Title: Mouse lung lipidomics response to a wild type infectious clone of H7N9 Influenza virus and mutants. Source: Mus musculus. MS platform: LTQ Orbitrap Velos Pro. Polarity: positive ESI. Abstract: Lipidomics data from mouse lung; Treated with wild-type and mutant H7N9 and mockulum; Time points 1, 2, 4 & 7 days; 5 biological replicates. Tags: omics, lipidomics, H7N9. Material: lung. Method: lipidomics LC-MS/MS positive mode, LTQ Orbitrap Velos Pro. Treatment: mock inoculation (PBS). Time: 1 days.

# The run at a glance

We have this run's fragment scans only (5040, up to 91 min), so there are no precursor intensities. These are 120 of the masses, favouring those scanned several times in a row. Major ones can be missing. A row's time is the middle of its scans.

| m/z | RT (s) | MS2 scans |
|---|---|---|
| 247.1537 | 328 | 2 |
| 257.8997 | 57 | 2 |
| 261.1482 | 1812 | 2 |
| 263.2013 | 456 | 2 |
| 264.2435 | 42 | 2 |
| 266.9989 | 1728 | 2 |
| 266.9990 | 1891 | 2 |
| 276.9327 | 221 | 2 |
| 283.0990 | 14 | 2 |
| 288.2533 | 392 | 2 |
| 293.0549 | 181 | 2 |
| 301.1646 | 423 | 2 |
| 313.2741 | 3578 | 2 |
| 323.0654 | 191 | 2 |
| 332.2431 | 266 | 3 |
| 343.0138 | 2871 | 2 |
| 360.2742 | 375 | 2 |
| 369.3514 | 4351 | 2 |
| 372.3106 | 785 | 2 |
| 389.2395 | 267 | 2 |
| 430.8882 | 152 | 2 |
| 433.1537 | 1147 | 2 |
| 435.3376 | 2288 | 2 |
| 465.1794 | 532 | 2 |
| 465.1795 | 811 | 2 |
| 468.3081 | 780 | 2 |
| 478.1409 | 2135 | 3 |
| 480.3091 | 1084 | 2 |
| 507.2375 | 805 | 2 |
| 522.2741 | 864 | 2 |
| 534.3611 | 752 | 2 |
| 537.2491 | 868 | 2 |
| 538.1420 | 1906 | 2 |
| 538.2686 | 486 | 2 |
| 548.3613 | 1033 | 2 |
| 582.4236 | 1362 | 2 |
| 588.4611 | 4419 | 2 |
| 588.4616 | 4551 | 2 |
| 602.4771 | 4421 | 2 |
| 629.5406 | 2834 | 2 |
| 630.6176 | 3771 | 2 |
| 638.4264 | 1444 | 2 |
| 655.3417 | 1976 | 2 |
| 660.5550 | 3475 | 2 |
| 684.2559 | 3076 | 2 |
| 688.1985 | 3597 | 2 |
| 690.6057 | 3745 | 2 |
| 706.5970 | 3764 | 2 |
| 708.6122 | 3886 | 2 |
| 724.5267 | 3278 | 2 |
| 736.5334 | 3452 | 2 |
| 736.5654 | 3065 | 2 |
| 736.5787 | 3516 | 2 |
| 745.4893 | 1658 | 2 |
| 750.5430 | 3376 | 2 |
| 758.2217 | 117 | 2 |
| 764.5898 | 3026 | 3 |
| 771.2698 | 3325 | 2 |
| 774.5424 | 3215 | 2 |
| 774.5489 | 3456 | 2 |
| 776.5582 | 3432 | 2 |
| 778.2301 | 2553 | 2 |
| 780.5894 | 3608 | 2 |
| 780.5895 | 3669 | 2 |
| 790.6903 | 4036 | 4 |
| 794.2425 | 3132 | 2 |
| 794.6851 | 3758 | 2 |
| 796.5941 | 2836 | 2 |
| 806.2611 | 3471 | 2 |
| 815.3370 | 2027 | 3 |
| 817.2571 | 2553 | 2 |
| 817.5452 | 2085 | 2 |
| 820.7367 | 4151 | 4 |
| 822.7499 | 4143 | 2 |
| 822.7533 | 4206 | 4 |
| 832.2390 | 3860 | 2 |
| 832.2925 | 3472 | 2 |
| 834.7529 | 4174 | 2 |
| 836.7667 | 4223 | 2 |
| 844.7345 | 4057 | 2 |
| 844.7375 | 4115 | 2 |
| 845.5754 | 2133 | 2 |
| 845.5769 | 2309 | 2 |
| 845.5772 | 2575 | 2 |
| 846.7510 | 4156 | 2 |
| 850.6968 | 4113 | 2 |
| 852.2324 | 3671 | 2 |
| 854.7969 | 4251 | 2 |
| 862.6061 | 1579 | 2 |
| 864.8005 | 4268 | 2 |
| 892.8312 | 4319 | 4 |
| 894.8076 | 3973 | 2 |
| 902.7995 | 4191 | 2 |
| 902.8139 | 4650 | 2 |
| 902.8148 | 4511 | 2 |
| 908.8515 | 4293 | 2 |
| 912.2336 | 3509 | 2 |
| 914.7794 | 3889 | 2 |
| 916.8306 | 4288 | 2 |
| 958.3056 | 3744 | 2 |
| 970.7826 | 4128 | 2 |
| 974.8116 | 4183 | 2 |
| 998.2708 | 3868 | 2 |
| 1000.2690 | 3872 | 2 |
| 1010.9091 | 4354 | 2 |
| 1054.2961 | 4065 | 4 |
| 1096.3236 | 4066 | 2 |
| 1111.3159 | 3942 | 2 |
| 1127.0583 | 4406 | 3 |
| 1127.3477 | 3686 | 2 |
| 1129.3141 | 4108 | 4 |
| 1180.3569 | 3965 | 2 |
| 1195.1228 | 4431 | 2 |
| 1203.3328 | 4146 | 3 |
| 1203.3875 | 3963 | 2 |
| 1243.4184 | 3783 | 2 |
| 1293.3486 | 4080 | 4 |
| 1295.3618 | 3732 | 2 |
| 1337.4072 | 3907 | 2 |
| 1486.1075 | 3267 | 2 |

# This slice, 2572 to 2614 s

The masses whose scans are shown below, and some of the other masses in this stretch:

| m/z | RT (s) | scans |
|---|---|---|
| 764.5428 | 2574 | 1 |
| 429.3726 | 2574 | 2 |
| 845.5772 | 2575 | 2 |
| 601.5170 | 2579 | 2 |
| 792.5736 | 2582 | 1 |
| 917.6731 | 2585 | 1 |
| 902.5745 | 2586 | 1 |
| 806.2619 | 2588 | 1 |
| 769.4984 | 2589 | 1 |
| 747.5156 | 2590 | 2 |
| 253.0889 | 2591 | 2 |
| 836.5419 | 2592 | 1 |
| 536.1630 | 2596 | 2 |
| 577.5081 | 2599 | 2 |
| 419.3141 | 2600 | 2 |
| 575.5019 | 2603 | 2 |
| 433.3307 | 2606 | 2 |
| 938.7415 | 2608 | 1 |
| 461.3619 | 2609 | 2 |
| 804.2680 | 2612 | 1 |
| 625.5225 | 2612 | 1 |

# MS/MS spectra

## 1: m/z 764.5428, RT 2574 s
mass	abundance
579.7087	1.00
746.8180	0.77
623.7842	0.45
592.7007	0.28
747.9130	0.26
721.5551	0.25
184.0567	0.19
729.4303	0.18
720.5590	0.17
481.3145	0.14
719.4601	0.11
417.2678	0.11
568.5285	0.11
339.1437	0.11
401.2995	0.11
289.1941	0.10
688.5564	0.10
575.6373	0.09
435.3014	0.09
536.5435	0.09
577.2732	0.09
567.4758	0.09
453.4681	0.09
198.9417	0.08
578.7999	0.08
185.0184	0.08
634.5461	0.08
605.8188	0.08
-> Best ion formula, uncertain: C40H79NO10P+. Some main peaks are unassigned, so the spectrum may be mixed.

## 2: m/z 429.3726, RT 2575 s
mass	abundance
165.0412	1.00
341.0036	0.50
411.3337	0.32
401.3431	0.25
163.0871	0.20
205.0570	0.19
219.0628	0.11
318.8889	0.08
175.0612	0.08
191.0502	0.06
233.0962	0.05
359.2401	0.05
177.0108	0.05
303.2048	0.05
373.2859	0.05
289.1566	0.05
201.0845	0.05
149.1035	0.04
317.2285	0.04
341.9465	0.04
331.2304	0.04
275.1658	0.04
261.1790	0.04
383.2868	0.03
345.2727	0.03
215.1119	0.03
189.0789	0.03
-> Ion formula C29H49O2+; adduct and structure open. A better scan would help confirm this. Some main peaks are unassigned, so the spectrum may be mixed.

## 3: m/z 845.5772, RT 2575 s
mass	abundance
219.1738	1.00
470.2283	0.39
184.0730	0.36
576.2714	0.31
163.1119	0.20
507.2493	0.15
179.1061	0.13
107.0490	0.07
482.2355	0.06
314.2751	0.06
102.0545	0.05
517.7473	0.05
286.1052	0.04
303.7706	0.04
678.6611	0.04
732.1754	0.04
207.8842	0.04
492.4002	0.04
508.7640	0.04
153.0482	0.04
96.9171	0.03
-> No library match. No formula scored well. Small ions: 163.1119 C11H15O+, 107.0490 C7H7O+, 102.0545 C4H8NO2+.

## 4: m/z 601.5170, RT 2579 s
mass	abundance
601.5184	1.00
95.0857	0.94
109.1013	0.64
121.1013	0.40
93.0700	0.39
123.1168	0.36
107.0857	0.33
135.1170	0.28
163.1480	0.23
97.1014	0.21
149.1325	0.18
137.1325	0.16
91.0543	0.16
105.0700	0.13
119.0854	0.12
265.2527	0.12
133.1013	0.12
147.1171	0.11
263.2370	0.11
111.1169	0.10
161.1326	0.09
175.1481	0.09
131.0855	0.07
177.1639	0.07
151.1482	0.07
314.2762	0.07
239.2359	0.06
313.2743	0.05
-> Ion C39H69O4+, likely [M+H-H2O]+ of C39H70O5; structure open.
Peak assignments: 91.0543: C7H7+; 93.0700: C7H9+; 95.0857: C7H11+; 97.1014: C7H13+; 105.0700: C8H9+; 107.0857: C8H11+; 109.1013: C8H13+; 111.1169: C8H15+; 119.0854: C9H11+; 121.1013: C9H13+; 123.1168: C9H15+; 131.0855: C10H11+; 133.1013: C10H13+; 135.1170: C10H15+; 137.1325: C10H17+; 147.1171: C11H15+; 149.1325: C11H17+; 151.1482: C11H19+; 161.1326: C12H17+; 163.1480: C12H19+; 175.1481: C13H19+; 177.1639: C13H21+; 263.2370: C18H31O+; 265.2527: C18H33O+; 313.2743: C19H37O3+; 601.5184: C39H69O4+ precursor

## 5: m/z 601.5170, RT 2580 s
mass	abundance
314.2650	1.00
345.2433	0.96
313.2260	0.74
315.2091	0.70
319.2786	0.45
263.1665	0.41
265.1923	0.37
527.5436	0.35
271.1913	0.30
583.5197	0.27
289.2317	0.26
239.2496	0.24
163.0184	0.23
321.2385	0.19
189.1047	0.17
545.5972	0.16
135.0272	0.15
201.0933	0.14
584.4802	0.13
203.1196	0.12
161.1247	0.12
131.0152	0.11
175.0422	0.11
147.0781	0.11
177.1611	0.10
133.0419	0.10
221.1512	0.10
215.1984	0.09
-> Ion formula C39H69O4+; adduct and structure open. A better scan would help confirm this.

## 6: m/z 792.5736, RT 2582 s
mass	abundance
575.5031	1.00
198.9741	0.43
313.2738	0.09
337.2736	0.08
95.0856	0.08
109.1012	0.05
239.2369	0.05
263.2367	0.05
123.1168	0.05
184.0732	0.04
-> Best ion formula, uncertain: C42H83NO10P+.
Peak assignments: 95.0856: C7H11+; 109.1012: C8H13+; 123.1168: C9H15+; 239.2369: C16H31O+; 263.2367: C18H31O+; 313.2738: C19H37O3+; 337.2736: C21H37O3+; 575.5031: C37H67O4+

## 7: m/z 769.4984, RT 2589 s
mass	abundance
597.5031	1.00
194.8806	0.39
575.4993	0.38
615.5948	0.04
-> Best ion formula, uncertain: C42H74O10P+.
Peak assignments: 597.5031: C36H70O4P+ loss of C6H4O6

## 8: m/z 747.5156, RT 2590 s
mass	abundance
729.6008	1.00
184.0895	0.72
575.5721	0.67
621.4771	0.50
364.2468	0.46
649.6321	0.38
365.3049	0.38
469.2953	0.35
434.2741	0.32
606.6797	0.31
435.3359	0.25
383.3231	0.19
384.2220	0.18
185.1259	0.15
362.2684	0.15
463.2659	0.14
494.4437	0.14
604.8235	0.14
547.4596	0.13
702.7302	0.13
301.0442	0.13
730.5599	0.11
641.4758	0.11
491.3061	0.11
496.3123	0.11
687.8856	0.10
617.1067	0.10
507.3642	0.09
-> Best ion formula, uncertain: C40H76O10P+. A better scan would help confirm this.

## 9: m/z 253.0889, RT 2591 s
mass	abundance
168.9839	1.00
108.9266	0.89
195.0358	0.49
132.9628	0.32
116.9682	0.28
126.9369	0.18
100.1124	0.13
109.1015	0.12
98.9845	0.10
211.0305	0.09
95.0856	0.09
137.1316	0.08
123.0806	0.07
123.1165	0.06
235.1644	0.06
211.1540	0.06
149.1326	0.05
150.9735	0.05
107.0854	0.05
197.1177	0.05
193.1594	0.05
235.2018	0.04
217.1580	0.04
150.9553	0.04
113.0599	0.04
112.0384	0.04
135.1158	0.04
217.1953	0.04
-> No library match. No formula scored well. Small ions: 149.1326 C11H17+, 123.1165 C9H15+, 123.0806 C8H11O+, 109.1015 C8H13+, 95.0856 C7H11+.

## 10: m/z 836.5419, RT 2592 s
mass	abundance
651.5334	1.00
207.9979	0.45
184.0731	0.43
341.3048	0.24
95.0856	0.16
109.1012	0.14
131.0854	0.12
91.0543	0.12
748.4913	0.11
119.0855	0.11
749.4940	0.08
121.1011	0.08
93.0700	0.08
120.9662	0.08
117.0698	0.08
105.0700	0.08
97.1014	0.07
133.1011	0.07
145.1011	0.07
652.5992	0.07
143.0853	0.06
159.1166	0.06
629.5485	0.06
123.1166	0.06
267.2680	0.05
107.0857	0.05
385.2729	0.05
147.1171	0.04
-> Ion formula C46H79NO10P+; adduct and structure open. Likely class: Glycerophospholipids.
Peak assignments: 91.0543: C7H7+; 93.0700: C7H9+; 95.0856: C7H11+; 97.1014: C7H13+; 105.0700: C8H9+; 107.0857: C8H11+; 109.1012: C8H13+; 117.0698: C9H9+; 119.0855: C9H11+; 121.1011: C9H13+; 123.1166: C9H15+; 131.0854: C10H11+; 133.1011: C10H13+; 143.0853: C11H11+; 145.1011: C11H13+; 147.1171: C11H15+; 159.1166: C12H15+; 184.0731: C5H15NO4P+; 267.2680: C18H35O+; 341.3048: C21H41O3+; 629.5485: C41H73O4+; 748.4913: C42H71NO8P+ loss of C4H8O2

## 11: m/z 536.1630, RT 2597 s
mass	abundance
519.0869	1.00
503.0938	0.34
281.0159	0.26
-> Reads as siloxane background ion. A better scan would help confirm this.

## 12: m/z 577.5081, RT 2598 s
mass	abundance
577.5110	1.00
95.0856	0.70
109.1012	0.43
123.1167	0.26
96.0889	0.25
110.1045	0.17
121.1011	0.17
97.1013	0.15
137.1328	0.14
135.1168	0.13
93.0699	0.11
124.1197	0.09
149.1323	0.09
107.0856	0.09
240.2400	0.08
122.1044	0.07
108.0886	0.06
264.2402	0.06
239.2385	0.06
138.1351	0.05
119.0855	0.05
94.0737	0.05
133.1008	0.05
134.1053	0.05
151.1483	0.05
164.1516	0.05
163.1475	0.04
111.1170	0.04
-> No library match. Tentative formulas, best first: C39H65N2O+, score 0.13. Small ions: 163.1475 C12H19+, 151.1483 C11H19+, 149.1323 C11H17+, 137.1328 C10H17+, 135.1168 C10H15+, 133.1008 C10H13+, 123.1167 C9H15+, 121.1011 C9H13+, 119.0855 C9H11+, 111.1170 C8H15+, 109.1012 C8H13+, 107.0856 C8H11+, 97.1013 C7H13+, 95.0856 C7H11+, 93.0699 C7H9+.

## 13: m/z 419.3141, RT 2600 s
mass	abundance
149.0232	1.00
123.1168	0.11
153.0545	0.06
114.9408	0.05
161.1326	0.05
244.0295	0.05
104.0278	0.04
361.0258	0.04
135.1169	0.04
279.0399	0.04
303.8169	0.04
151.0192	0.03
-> Ion C26H43O4+, likely [M+H]+ of C26H42O4; structure open.
Peak assignments: 123.1168: C9H15+; 135.1169: C10H15+; 149.0232: C8H5O3+; 153.0545: C8H9O3+; 161.1326: C12H17+

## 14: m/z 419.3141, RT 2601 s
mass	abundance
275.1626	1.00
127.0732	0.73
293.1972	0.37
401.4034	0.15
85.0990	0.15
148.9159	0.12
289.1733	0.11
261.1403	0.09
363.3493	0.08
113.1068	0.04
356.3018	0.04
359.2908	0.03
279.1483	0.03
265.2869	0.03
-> Best ion formula, uncertain: C26H43O4+. A better scan would help confirm this. Some main peaks are unassigned, so the spectrum may be mixed.

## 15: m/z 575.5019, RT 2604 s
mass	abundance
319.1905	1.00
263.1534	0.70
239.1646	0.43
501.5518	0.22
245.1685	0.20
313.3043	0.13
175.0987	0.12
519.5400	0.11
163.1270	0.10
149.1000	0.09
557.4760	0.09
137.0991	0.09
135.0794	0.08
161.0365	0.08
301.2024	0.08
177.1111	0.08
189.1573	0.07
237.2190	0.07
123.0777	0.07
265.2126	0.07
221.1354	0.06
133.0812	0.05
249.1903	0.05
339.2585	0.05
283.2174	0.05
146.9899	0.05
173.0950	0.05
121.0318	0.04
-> Ion formula C37H67O4+; adduct and structure open. A better scan would help confirm this.

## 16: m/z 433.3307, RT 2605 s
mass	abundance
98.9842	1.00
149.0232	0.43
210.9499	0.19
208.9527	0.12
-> Best ion formula, uncertain: C27H45O4+. Some main peaks are unassigned, so the spectrum may be mixed.

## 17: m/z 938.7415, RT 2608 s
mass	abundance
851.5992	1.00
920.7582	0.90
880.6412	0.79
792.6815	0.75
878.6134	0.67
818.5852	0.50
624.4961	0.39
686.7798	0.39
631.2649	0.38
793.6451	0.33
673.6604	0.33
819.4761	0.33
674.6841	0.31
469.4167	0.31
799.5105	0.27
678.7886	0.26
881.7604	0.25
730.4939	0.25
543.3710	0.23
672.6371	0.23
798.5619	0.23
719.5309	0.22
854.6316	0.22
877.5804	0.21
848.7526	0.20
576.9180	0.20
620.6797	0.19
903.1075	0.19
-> Best ion formula, uncertain: C58H100NO8+. This ion alone may not settle the call. Some main peaks are unassigned, so the spectrum may be mixed.

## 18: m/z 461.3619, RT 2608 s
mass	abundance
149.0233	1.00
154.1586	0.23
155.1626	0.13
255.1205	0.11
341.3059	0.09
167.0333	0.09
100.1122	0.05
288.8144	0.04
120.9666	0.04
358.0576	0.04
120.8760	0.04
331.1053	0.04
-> Best ion formula, uncertain: C29H49O4+. This ion alone may not settle the call.
Peak assignments: 149.0233: C8H5O3+; 167.0333: C8H7O4+; 341.3059: C21H41O3+ loss of C8H8O

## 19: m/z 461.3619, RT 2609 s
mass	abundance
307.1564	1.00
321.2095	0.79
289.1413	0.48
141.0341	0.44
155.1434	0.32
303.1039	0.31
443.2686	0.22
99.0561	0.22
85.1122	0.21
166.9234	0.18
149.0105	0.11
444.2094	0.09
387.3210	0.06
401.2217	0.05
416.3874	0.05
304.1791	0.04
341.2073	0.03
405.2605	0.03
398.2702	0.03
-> Ion formula C29H49O4+; adduct and structure open. A better scan would help confirm this. Some main peaks are unassigned, so the spectrum may be mixed.

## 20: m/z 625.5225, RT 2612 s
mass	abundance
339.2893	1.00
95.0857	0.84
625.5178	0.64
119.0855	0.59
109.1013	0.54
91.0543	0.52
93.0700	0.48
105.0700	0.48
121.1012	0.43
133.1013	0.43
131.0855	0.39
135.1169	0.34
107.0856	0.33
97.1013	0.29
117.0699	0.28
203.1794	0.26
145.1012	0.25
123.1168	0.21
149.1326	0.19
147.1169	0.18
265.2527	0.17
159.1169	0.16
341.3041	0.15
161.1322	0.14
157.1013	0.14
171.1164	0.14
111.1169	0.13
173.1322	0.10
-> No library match. No formula scored well. Small ions: 173.1322 C13H17+, 171.1164 C13H15+, 161.1322 C12H17+, 159.1169 C12H15+, 157.1013 C12H13+, 149.1326 C11H17+, 147.1169 C11H15+, 145.1012 C11H13+, 135.1169 C10H15+, 133.1013 C10H13+, 131.0855 C10H11+, 123.1168 C9H15+, 121.1012 C9H13+, 119.0855 C9H11+, 117.0699 C9H9+, 111.1169 C8H15+, 109.1013 C8H13+, 107.0856 C8H11+, 105.0700 C8H9+, 97.1013 C7H13+, 95.0857 C7H11+, 93.0700 C7H9+, 91.0543 C7H7+. Possible markers: 91.0543 (benzyl or tropylium).

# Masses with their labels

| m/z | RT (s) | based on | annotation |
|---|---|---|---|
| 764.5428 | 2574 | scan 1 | tentatively C40H79NO10P+ (the spectrum may be mixed) |
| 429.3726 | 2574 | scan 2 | probably C29H49O2+ (the spectrum may be mixed) |
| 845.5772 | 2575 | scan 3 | unknown |
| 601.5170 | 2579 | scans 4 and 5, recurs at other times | probably C39H70O5 [M+H-H2O]+ (perhaps background, or a peak's tail) |
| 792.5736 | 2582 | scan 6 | tentatively C42H83NO10P+ |
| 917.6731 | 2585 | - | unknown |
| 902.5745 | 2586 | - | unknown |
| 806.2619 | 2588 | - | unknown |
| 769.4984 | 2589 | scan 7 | tentatively C42H74O10P+ |
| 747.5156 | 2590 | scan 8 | tentatively C40H76O10P+ |
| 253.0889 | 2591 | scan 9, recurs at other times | unknown (perhaps background, or a peak's tail) |
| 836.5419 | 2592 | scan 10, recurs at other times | C46H79NO10P+ (perhaps background, or a peak's tail) |
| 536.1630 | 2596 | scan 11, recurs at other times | probably a siloxane background ion (perhaps background, or a peak's tail) |
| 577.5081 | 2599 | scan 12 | unknown |
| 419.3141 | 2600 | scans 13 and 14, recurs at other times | probably C26H42O4 [M+H]+ (perhaps background, or a peak's tail) |
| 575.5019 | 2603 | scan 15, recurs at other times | probably C37H67O4+ (perhaps background, or a peak's tail) |
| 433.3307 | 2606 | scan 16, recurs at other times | tentatively C27H45O4+ (the spectrum may be mixed) (perhaps background, or a peak's tail) |
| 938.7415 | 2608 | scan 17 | tentatively C58H100NO8+ (the spectrum may be mixed) |
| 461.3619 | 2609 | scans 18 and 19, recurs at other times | tentatively C29H49O4+ (perhaps background, or a peak's tail) |
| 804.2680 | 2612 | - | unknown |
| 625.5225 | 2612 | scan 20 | unknown |